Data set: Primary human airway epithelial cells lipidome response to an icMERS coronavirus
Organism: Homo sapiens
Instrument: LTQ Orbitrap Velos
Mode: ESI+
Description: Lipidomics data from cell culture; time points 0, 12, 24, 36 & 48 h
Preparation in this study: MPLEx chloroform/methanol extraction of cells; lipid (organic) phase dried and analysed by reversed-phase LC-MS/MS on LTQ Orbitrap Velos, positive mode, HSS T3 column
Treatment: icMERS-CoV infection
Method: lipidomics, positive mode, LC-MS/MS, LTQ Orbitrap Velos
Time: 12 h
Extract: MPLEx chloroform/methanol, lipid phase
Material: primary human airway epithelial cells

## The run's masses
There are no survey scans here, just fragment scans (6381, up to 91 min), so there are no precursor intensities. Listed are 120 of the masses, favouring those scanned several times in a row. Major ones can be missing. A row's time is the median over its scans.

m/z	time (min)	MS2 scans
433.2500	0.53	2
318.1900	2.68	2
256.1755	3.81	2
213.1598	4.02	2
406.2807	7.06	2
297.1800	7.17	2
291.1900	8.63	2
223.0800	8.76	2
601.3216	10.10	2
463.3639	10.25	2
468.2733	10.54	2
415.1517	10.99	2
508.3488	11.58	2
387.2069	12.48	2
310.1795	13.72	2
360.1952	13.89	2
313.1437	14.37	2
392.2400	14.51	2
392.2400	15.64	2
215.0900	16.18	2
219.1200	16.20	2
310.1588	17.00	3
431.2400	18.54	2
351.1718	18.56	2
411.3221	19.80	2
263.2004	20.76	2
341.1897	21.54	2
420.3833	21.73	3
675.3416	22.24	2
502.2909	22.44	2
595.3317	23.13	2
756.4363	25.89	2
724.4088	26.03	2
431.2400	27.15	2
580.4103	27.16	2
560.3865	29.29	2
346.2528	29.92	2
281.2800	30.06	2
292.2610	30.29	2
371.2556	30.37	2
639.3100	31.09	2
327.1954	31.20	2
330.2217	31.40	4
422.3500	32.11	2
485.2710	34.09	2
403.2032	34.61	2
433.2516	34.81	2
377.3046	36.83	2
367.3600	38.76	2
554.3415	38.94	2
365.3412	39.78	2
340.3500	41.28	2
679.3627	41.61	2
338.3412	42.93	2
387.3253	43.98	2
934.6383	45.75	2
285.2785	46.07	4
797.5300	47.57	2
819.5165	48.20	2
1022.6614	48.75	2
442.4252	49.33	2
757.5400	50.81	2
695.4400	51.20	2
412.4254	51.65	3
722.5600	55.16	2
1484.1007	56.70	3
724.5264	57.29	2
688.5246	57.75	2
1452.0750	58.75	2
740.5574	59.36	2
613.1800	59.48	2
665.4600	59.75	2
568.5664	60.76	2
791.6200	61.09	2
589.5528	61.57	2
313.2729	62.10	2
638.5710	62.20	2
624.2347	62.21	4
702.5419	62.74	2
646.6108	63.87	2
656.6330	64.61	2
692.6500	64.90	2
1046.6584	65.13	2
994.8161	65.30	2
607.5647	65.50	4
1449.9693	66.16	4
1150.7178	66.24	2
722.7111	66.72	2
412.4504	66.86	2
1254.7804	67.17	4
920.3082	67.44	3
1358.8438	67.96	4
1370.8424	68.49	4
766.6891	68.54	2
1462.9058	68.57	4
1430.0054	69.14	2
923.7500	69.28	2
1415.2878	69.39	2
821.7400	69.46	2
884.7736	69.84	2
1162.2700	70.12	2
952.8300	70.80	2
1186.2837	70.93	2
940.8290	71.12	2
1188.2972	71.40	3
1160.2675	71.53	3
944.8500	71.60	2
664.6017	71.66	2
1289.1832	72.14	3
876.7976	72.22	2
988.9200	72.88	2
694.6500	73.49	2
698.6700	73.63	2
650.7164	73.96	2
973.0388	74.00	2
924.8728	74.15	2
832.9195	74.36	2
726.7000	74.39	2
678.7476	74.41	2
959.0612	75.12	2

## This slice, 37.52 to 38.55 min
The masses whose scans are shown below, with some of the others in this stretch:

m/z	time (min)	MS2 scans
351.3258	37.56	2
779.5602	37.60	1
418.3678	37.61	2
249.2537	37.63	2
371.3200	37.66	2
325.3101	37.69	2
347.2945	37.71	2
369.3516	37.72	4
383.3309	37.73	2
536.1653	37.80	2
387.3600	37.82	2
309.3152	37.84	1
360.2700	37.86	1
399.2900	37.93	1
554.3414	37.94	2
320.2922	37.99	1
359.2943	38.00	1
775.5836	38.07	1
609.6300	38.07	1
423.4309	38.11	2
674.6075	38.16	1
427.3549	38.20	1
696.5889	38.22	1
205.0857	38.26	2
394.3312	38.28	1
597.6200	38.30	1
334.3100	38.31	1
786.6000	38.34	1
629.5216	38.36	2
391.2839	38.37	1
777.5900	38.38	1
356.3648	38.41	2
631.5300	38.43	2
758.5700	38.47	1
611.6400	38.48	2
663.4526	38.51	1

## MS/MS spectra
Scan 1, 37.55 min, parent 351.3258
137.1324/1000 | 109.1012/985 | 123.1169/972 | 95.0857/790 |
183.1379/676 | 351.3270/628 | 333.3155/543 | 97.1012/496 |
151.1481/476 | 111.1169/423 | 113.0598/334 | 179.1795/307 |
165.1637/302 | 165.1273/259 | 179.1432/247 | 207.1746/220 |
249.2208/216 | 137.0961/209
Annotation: Ion formula C23H43O2+; adduct and structure open. Confidence 0.98.
Peaks:
  95.0857 C7H11+
  97.1012 C7H13+
  109.1012 C8H13+
  111.1169 C8H15+
  113.0598 C6H9O2+
  123.1169 C9H15+
  137.0961 C9H13O+
  137.1324 C10H17+
  151.1481 C11H19+
  165.1273 C11H17O+
  165.1637 C12H21+
  179.1432 C12H19O+
  179.1795 C13H23+
  183.1379 C11H19O2+
  207.1746 C14H23O+
  249.2208 C17H29O+
  333.3155 C23H41O+ loss of H2O
  351.3270 precursor

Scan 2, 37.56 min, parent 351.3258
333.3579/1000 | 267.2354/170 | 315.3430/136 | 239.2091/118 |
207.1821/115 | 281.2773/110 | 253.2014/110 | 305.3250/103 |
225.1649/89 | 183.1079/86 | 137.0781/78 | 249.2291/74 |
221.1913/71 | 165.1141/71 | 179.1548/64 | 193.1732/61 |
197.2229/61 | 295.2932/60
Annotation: Ion formula C23H43O2+; adduct and structure open. A better scan would help confirm this. Some main peaks are unassigned, so the spectrum may be mixed.

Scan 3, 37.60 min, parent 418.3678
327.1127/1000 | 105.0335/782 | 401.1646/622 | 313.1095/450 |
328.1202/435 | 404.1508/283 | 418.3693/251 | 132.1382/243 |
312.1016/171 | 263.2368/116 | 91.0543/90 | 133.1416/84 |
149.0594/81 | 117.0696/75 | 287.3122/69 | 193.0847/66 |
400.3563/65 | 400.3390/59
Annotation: Fragments with one fitting formula: 132.1382 C7H18NO+, 117.0696 C9H9+, 91.0543 C7H7+.

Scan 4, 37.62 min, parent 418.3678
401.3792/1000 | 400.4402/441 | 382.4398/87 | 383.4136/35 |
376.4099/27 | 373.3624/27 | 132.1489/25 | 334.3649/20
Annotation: Best ion formula, uncertain: C27H48NO2+. Some main peaks are unassigned, so the spectrum may be mixed.

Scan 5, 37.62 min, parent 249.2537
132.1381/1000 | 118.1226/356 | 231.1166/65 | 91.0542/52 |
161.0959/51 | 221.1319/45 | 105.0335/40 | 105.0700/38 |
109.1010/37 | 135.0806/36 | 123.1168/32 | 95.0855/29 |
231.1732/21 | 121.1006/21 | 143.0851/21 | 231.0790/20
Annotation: Fragments with one fitting formula: 132.1381 C7H18NO+, 118.1226 C6H16NO+.

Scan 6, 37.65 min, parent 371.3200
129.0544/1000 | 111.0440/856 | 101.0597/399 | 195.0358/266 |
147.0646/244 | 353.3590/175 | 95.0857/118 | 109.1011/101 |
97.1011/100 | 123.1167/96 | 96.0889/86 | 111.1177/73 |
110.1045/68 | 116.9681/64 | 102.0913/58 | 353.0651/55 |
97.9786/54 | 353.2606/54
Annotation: Fragments with one fitting formula: 123.1167 C9H15+, 111.1177 C8H15+, 109.1011 C8H13+, 97.1011 C7H13+, 95.0857 C7H11+.

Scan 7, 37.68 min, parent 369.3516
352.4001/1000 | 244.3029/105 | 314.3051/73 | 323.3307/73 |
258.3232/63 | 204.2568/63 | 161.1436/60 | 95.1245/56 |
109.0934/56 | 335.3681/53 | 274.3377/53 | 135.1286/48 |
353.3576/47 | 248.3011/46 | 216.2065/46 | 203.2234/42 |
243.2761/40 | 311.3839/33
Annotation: Ion formula C27H45+; adduct and structure open. A better scan would help confirm this. Some main peaks are unassigned, so the spectrum may be mixed.

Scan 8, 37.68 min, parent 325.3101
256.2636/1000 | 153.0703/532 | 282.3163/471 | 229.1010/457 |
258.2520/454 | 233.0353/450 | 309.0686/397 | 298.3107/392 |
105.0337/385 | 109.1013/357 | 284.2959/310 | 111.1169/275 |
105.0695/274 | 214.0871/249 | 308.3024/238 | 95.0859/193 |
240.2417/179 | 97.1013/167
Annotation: Best ion formula, uncertain: C21H41O2+. This spectrum alone may not be enough to confirm it.

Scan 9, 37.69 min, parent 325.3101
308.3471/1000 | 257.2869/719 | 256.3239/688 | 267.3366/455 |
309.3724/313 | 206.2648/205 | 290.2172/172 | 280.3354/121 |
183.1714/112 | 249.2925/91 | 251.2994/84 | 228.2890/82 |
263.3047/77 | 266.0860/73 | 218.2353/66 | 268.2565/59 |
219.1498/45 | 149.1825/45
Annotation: Best ion formula, uncertain: C21H41O2+. A better scan would help confirm this. Some main peaks are unassigned, so the spectrum may be mixed.

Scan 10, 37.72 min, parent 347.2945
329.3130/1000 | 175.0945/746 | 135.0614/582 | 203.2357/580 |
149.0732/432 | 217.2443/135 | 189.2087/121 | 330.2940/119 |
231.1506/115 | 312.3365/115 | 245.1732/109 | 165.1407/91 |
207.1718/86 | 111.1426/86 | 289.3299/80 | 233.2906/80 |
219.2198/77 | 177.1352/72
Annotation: Ion formula C23H39O2+; adduct and structure open. A better scan would help confirm this. Some main peaks are unassigned, so the spectrum may be mixed.

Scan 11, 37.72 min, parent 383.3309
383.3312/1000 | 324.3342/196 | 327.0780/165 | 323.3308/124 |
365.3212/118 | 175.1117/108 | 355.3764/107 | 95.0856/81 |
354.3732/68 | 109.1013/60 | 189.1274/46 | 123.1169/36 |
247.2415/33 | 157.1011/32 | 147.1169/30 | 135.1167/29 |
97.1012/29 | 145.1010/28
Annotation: Best ion formula, uncertain: C27H43O+. Confidence 0.76.
Peaks:
  95.0856 C7H11+
  97.1012 C7H13+
  109.1013 C8H13+
  123.1169 C9H15+
  135.1167 C10H15+
  145.1010 C11H13+
  147.1169 C11H15+
  157.1011 C12H13+
  175.1117 C12H15O+
  189.1274 C13H17O+
  247.2415 C18H31+
  365.3212 C27H41+ loss of H2O
  383.3312 precursor

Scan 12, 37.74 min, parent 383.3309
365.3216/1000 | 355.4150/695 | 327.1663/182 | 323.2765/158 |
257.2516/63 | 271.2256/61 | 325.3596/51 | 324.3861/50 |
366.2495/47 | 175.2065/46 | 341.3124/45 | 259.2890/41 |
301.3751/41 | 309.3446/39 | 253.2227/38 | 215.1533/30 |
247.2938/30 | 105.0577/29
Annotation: Best ion formula, uncertain: C27H43O+.

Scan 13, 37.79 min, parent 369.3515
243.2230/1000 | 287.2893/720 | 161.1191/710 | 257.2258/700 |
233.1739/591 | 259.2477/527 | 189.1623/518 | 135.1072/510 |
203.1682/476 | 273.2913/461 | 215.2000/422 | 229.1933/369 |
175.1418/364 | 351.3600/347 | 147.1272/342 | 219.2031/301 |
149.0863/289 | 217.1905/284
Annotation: Ion formula C27H45+; adduct and structure open. A better scan would help confirm this. Some main peaks are unassigned, so the spectrum may be mixed.

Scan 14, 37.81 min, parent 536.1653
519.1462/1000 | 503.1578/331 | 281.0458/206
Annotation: Likely siloxane background ion. A better scan would help confirm this. Confidence 0.93.

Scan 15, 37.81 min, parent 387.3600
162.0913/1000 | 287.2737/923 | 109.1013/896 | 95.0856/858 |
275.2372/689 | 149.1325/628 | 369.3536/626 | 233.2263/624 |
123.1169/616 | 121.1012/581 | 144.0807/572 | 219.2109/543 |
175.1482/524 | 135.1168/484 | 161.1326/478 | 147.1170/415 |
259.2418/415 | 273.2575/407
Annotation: Fragments with one fitting formula: 161.1326 C12H17+, 149.1325 C11H17+, 147.1170 C11H15+, 144.0807 C10H10N+, 135.1168 C10H15+, 123.1169 C9H15+, 121.1012 C9H13+, 109.1013 C8H13+, 95.0856 C7H11+.

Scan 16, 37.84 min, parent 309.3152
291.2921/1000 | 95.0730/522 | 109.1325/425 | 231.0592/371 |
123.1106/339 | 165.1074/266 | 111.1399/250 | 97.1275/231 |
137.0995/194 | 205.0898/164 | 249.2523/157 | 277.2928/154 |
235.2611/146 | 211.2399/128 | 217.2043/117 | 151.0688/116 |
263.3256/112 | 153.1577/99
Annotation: Best ion formula, uncertain: C21H41O+. A better scan would help confirm this.

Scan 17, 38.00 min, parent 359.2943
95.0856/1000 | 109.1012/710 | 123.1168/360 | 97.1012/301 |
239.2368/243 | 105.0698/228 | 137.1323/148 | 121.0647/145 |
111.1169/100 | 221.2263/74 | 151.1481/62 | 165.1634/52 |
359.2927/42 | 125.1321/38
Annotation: Ion formula C24H39O2+; adduct and structure open. Confidence 0.99.
Ranked candidates:
  1-Phenyloctadecane-1,3-dione, CCCCCCCCCCCCCCCC(=O)CC(=O)c1ccccc1 as [M+H]+: 7%
  [(2R)-2-hydroxy-2-phenylethyl] hexadecanoate, CCCCCCCCCCCCCCCC(=O)OCC(O)c1ccccc1 as [M+H-H2O]+: 4%
  (4-ethenylphenyl) hexadecanoate, C=Cc1ccc(OC(=O)CCCCCCCCCCCCCCC)cc1 as [M+H]+: 3%
  [(Z)-2-phenylethenyl] hexadecanoate, CCCCCCCCCCCCCCCC(=O)OC=Cc1ccccc1 as [M+H]+ (in silico): 3%
  other: 83%
Peaks:
  95.0856 C7H11+
  97.1012 C7H13+
  105.0698 C8H9+
  109.1012 C8H13+
  111.1169 C8H15+
  121.0647 C8H9O+
  123.1168 C9H15+
  137.1323 C10H17+
  151.1481 C11H19+
  165.1634 C12H21+
  221.2263 C16H29+
  239.2368 C16H31O+
  359.2927 precursor

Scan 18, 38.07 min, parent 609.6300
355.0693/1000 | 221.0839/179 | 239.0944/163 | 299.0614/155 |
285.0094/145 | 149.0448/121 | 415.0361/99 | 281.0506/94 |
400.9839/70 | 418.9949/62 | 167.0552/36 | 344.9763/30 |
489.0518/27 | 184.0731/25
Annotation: Likely siloxane background ion. Confidence 0.95.

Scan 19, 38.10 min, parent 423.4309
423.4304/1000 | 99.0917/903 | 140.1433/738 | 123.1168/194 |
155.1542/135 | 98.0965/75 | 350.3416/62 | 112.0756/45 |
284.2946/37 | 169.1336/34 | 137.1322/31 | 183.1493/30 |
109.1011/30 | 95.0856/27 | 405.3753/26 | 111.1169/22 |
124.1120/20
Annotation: Tentatively N-(2,2,6,6-tetramethylpiperidin-4-yl)octadecanamide, CCCCCCCCCCCCCCCCCC(=O)NC1CC(C)(C)NC(C)(C)C1 or a related isomer (C27H54N2O, [M+H]+). Confidence 0.65.
Peaks:
  98.0965 C6H12N+
  99.0917 C5H11N2+
  112.0756 C6H10NO+
  123.1168 C9H15+
  140.1433 C9H18N+
  155.1542 C9H19N2+
  284.2946 C18H38NO+
  350.3416 C23H44NO+ loss of C4H11N
  423.4304 precursor

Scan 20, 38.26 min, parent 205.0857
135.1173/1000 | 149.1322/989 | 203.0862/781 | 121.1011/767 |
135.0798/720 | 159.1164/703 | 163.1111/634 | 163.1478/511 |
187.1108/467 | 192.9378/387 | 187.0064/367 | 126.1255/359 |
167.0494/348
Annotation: Best ion formula, uncertain: C12H13O3+. This spectrum alone may not be enough to confirm it.

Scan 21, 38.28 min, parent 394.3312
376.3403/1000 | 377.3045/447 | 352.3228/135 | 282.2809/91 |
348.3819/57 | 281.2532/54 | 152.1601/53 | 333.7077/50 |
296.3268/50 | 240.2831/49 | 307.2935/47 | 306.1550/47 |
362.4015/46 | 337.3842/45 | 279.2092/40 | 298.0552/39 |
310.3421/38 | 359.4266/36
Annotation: Best ion formula, uncertain: C24H44NO3+.

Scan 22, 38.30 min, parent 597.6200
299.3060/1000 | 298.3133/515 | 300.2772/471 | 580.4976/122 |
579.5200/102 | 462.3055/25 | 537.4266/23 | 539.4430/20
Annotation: Best ion formula, uncertain: C38H79N2O2+. The selected precursor is its M+2 isotope peak. Confidence 0.65.

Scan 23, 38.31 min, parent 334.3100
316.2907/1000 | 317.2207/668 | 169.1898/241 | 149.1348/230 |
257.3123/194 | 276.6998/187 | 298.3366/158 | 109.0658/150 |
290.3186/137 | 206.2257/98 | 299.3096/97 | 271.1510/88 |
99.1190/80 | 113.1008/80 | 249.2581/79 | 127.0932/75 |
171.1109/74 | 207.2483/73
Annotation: Best ion formula, uncertain: C22H40NO+.

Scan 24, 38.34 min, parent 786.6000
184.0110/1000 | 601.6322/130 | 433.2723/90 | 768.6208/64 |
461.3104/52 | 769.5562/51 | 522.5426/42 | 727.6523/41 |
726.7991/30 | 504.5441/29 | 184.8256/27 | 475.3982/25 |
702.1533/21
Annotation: Best ion formula, uncertain: C44H85NO8P+. Some main peaks are unassigned, so the spectrum may be mixed.

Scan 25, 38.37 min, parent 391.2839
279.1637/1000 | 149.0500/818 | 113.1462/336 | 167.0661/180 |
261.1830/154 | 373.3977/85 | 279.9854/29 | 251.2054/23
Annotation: Best ion formula, uncertain: C24H39O4+. Some main peaks are unassigned, so the spectrum may be mixed.

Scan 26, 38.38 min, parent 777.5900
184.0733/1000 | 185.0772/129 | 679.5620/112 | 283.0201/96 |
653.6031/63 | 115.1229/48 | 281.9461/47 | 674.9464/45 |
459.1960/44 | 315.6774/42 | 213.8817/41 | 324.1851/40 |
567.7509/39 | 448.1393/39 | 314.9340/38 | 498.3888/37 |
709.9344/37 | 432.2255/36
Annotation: Likely the lipid SM 40:6;O2 (C45H81N2O6P, [M+H]+). Confidence 0.71.
Peaks:
  115.1229 C6H15N2+
  184.0733 C5H15NO4P+

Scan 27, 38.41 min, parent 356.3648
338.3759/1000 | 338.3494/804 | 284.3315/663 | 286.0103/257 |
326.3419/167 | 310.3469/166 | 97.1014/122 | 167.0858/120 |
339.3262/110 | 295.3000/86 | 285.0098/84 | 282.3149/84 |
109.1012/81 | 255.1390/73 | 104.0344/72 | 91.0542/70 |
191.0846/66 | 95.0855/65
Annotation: Fragments with one fitting formula: 109.1012 C8H13+, 104.0344 C3H6NO3+, 97.1014 C7H13+, 95.0855 C7H11+, 91.0542 C7H7+.

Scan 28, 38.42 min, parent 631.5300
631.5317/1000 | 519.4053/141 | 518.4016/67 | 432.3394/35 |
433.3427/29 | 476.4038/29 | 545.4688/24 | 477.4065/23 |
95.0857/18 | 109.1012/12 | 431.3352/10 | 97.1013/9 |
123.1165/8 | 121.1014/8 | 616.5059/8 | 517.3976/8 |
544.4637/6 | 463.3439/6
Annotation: Fragments with one fitting formula: 123.1165 C9H15+, 121.1014 C9H13+, 109.1012 C8H13+, 97.1013 C7H13+, 95.0857 C7H11+.

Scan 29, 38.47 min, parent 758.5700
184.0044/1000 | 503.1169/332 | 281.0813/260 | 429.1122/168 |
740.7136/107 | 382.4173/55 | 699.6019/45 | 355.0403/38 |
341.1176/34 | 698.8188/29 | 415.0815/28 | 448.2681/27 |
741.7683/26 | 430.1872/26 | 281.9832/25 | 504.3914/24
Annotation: Best ion formula, uncertain: C42H81NO8P+. A better scan would help confirm this.

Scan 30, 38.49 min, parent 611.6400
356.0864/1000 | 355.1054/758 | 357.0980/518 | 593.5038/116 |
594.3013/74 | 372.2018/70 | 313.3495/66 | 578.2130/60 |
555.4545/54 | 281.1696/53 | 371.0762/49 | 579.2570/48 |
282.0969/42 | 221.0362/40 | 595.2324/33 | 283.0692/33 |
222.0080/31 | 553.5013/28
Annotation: Likely siloxane background ion. A better scan would help confirm this. Confidence 0.93.

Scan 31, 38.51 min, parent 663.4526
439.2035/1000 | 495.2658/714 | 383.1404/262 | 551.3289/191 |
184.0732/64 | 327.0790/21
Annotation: Likely Tris(2,4-di-tert-butylphenyl)phosphate, CC(C)(C)c1ccc(OP(=O)(Oc2ccc(C(C)(C)C)cc2C(C)(C)C)Oc2ccc(C(C)(C)C)cc2C(C)(C)C)c(C(C)(C)C)c1 or a close isomer (C42H63O4P, [M+H]+). Confidence 0.83.
Ranked candidates for C42H63O4P [M+H]+:
  Tris(2,4-di-tert-butylphenyl)phosphate, CC(C)(C)c1ccc(OP(=O)(Oc2ccc(C(C)(C)C)cc2C(C)(C)C)Oc2ccc(C(C)(C)C)cc2C(C)(C)C)c(C(C)(C)C)c1: 43%
  tris(3,5-ditert-butylphenyl) phosphate, CC(C)(C)c1cc(OP(=O)(Oc2cc(C(C)(C)C)cc(C(C)(C)C)c2)Oc2cc(C(C)(C)C)cc(C(C)(C)C)c2)cc(C(C)(C)C)c1: 3%
  other: 54%
Peaks:
  383.1404 C22H24O4P+
  439.2035 C26H32O4P+
  495.2658 C30H40O4P+
  551.3289 C34H48O4P+

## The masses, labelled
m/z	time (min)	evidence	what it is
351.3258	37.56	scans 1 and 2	C23H43O2+
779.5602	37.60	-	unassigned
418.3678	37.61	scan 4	tentatively C27H48NO2+ (the spectrum may be mixed)
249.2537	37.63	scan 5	unassigned
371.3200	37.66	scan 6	unassigned
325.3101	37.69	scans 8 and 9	tentatively C21H41O2+
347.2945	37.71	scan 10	probably C23H39O2+ (the spectrum may be mixed)
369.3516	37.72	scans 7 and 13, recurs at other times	probably C27H45+ (the spectrum may be mixed) (perhaps background, or a peak's tail)
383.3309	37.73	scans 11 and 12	tentatively C27H43O+
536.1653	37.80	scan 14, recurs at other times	probably a siloxane background ion (perhaps background, or a peak's tail)
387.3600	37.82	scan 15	unassigned
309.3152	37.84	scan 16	tentatively C21H41O+
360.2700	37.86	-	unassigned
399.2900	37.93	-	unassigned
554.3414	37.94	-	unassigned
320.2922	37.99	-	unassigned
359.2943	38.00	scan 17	C24H39O2+
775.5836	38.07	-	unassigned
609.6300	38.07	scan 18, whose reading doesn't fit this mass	unassigned
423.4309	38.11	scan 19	tentatively N-(2,2,6,6-tetramethylpiperidin-4-yl)octadecanamide or an isomer, C27H54N2O [M+H]+, usually a lab contaminant
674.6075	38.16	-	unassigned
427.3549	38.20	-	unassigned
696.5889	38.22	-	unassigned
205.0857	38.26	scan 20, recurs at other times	tentatively C12H13O3+ (perhaps background, or a peak's tail)
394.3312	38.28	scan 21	tentatively C24H44NO3+
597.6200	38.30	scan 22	perhaps an isotope peak of C38H79N2O2+
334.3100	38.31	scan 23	tentatively C22H40NO+
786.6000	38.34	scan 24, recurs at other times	tentatively C44H85NO8P+ (the spectrum may be mixed) (perhaps background, or a peak's tail)
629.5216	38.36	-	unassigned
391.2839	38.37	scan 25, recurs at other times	tentatively C24H39O4+ (the spectrum may be mixed) (perhaps background, or a peak's tail)
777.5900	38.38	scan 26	likely SM 40:6;O2, C45H81N2O6P [M+H]+
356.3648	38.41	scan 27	unassigned
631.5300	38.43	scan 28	unassigned
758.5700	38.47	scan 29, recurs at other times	tentatively C42H81NO8P+ (perhaps background, or a peak's tail)
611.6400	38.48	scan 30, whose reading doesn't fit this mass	unassigned
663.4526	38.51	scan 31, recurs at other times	likely Tris(2,4-di-tert-butylphenyl)phosphate or an isomer, C42H63O4P [M+H]+, usually a lab contaminant (perhaps background, or a peak's tail)